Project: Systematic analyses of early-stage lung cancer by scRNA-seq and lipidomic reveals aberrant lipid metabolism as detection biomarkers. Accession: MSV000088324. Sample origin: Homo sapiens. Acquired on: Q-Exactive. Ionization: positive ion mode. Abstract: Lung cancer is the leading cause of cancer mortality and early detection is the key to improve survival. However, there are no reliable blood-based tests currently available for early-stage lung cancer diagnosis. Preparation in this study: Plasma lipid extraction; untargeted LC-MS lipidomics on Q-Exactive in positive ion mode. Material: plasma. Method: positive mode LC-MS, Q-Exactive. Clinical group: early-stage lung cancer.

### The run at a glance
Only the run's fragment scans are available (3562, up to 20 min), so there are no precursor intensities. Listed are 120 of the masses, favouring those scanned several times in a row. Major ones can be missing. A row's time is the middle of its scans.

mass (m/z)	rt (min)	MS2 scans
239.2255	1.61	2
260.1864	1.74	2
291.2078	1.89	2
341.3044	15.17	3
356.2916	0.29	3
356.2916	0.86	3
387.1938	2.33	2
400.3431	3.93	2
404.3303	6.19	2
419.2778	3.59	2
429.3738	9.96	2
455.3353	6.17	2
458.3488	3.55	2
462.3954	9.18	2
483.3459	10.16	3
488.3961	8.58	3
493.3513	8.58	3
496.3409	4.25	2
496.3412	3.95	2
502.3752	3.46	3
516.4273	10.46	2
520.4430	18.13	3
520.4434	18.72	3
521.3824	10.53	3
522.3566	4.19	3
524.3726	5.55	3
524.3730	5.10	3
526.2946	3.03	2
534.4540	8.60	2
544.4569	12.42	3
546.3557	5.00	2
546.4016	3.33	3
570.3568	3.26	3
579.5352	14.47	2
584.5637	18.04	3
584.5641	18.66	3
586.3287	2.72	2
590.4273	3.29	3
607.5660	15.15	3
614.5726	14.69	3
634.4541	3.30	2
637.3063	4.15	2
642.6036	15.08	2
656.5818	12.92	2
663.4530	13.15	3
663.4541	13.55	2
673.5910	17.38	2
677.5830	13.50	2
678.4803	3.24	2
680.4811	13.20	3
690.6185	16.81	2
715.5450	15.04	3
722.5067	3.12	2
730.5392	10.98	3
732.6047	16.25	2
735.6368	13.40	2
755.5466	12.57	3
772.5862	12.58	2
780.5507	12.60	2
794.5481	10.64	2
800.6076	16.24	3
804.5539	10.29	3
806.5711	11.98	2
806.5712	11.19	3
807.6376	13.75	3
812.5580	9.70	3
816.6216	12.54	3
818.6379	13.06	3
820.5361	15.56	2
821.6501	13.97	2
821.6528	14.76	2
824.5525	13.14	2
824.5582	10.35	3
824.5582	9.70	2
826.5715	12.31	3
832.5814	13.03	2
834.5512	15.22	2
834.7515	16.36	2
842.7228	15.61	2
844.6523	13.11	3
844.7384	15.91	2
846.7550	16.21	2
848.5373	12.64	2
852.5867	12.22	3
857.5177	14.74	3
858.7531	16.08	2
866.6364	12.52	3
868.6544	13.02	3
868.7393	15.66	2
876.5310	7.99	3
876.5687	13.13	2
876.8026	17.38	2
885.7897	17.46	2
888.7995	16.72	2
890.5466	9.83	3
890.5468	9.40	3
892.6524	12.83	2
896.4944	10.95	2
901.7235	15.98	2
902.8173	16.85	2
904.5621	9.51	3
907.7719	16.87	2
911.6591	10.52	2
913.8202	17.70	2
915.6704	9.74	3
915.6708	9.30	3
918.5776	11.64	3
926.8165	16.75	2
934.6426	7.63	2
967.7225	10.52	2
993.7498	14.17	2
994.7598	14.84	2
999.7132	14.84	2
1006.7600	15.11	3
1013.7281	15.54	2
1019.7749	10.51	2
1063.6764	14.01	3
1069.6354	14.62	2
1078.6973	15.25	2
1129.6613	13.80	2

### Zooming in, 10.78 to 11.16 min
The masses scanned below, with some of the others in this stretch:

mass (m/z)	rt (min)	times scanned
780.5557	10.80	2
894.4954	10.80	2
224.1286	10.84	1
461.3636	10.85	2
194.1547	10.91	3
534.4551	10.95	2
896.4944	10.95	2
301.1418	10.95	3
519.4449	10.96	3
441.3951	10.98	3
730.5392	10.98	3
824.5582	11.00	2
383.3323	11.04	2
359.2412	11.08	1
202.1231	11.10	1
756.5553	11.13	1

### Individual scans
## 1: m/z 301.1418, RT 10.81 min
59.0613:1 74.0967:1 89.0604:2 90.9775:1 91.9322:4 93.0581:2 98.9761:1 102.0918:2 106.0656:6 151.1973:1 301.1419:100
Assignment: Fragments with one fitting formula: 106.0656 C7H8N+, 89.0604 C4H9O2+, 74.0967 C4H12N+, 59.0613 C2H7N2+.

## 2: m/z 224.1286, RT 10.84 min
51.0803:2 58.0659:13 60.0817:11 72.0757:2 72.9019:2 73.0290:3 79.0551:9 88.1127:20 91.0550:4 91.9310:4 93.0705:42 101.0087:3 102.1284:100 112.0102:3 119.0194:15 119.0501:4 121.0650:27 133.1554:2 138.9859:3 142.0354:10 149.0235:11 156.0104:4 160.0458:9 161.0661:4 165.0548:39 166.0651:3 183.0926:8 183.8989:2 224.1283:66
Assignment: Composition C12H18NO3+; not identified further. Estimated probability 1.00.
Peaks:
- 58.0659 C3H8N+
- 60.0817 C3H10N+
- 79.0551 C6H7+
- 88.1127 C5H14N+
- 91.0550 C7H7+
- 93.0705 C7H9+
- 121.0650 C8H9O+
- 165.0548 C9H9O3+ (loss of C3H9N)
- 224.1283 precursor

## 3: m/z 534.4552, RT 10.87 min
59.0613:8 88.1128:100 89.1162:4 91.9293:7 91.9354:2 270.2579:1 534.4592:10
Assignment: Fragments with one fitting formula: 88.1128 C5H14N+, 59.0613 C2H7N2+.

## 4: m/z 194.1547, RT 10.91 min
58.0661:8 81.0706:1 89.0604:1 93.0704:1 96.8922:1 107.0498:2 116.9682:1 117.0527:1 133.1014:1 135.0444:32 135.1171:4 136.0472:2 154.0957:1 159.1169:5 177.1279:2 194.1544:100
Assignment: Likely formula C12H19NO ([M+H]+, ion C12H20NO+).

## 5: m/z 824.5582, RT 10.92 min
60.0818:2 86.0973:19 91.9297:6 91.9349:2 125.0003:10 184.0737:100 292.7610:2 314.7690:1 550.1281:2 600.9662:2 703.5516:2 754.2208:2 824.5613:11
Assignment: Probably PC 36:2, C44H84NO8P, as [M+K]+. This ion alone may not settle the call. Estimated probability 0.84.
Peaks:
- 86.0973 C5H12N+
- 824.5613 precursor

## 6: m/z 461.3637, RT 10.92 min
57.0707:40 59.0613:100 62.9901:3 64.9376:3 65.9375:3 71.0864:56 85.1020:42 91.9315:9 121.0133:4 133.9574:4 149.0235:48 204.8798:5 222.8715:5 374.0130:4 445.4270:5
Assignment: Composition C29H49O4+; not identified further. This scan alone may not settle the call. Estimated probability 0.94.
Peaks:
- 57.0707 C4H9+
- 71.0864 C5H11+
- 85.1020 C6H13+
- 149.0235 C8H5O3+

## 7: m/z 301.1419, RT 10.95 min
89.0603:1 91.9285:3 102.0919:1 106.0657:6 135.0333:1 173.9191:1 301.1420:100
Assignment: Fragments with one fitting formula: 106.0657 C7H8N+, 89.0603 C4H9O2+.

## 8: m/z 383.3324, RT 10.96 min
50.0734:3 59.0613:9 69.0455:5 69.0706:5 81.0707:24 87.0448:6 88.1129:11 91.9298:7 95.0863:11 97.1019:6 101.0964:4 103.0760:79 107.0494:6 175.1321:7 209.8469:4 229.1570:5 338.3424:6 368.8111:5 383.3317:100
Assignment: Ion formula probably C27H43O+. This scan alone may not settle the call.

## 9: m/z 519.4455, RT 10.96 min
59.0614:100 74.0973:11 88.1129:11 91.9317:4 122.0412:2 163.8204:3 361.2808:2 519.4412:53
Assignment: Fragments with one fitting formula: 88.1129 C5H14N+, 74.0973 C4H12N+, 59.0614 C2H7N2+.

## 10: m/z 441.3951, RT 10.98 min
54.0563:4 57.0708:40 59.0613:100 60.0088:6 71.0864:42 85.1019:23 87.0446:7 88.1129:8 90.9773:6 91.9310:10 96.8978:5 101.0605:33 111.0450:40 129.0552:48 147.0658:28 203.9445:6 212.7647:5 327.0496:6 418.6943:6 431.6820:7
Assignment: Likely formula C27H52O4 ([M+H]+, ion C27H53O4+). Estimated probability 0.89.
Peaks:
- 57.0708 C4H9+
- 71.0864 C5H11+
- 85.1019 C6H13+
- 87.0446 C4H7O2+
- 101.0605 C5H9O2+
- 111.0450 C6H7O2+
- 129.0552 C6H9O3+
- 147.0658 C6H11O4+
Chance of each structure for C27H52O4 [M+H]+:
- CCCCCCCCCCCCCOC(=O)CCCCC(=O)OCCCCCCCC (in silico), p=14%
- none of these, p=86%

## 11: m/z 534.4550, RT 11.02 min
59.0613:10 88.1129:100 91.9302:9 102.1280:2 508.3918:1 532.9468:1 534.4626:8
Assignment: Fragments with one fitting formula: 88.1129 C5H14N+, 59.0613 C2H7N2+.

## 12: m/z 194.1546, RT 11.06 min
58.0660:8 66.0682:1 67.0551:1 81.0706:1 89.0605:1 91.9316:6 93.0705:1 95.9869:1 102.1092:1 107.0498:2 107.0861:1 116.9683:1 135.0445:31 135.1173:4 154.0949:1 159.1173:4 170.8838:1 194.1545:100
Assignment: Likely formula C12H19NO ([M+H]+, ion C12H20NO+).

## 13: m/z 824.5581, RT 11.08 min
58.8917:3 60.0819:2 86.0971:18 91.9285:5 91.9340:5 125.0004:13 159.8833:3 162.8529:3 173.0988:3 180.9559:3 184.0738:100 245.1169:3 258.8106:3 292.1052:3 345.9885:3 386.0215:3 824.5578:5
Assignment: Probably PC 36:2, C44H84NO8P, as [M+K]+. This ion alone may not settle the call. Estimated probability 0.79.
Peaks:
- 86.0971 C5H12N+
- 824.5578 precursor

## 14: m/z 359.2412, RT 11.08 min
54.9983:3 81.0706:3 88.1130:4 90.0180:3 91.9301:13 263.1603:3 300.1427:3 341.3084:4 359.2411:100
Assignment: Composition C17H36NaO6+; not identified further. This ion alone may not settle the call.

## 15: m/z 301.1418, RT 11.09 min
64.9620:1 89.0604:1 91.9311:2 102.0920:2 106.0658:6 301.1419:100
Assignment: Fragments with one fitting formula: 106.0658 C7H8N+, 89.0604 C4H9O2+.

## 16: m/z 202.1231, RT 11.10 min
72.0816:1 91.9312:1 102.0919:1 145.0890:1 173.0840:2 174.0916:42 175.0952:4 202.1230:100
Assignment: Tentatively 6-ethoxy-2,4-dimethylquinoline, CCOc1ccc2nc(C)cc(C)c2c1 (C13H15NO, [M+H]+). Estimated probability 0.66.
Peaks:
- 174.0916 C11H12NO+ (loss of C2H4)
- 202.1230 precursor
Chance of each structure for C13H15NO [M+H]+:
- 6-ethoxy-2,4-dimethylquinoline, CCOc1ccc2nc(C)cc(C)c2c1, p=66%
- none of these, p=34%

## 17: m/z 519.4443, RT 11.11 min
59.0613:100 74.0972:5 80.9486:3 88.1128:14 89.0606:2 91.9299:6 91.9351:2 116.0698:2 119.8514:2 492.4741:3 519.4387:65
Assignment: Fragments with one fitting formula: 88.1128 C5H14N+, 74.0972 C4H12N+, 59.0613 C2H7N2+.

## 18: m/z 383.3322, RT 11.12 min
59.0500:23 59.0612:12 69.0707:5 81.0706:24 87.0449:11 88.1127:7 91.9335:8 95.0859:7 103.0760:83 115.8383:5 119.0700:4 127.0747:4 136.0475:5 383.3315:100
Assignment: Composition C27H43O+; not identified further. This scan alone may not settle the call.

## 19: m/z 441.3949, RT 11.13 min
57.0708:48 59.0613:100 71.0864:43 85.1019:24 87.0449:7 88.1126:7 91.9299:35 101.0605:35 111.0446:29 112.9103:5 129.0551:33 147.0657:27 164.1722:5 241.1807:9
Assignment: Likely formula C27H52O4 ([M+H]+, ion C27H53O4+). Estimated probability 0.90.
Peaks:
- 57.0708 C4H9+
- 71.0864 C5H11+
- 85.1019 C6H13+
- 87.0449 C4H7O2+
- 101.0605 C5H9O2+
- 111.0446 C6H7O2+
- 129.0551 C6H9O3+
- 147.0657 C6H11O4+
- 241.1807 C14H25O3+
Chance of each structure for C27H52O4 [M+H]+:
- CCCCCCCCCCCCCOC(=O)CCCCC(=O)OCCCCCCCC (in silico), p=14%
- none of these, p=86%

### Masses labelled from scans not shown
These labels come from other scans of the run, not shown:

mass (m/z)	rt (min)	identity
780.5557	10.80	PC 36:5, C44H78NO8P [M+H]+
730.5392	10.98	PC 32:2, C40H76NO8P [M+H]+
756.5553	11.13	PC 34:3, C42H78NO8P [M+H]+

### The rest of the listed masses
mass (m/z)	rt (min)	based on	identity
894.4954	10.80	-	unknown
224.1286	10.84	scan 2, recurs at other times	C12H18NO3+ (perhaps background, or a peak's tail)
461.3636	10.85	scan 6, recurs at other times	probably C29H49O4+ (perhaps background, or a peak's tail)
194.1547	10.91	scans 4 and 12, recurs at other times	probably C12H19NO [M+H]+ (perhaps background, or a peak's tail)
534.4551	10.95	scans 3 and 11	unknown
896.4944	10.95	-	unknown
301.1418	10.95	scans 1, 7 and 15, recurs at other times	unknown (perhaps background, or a peak's tail)
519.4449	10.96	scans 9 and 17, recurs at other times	unknown (perhaps background, or a peak's tail)
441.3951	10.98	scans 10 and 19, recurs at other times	probably C27H52O4 [M+H]+ (perhaps background, or a peak's tail)
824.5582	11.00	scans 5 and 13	likely PC 36:2, C44H84NO8P [M+K]+
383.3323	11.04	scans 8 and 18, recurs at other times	tentatively C27H43O+ (perhaps background, or a peak's tail)
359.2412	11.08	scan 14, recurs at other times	probably C17H36NaO6+ (perhaps background, or a peak's tail)
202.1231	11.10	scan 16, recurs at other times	tentatively 6-ethoxy-2,4-dimethylquinoline, C13H15NO [M+H]+ (perhaps background, or a peak's tail)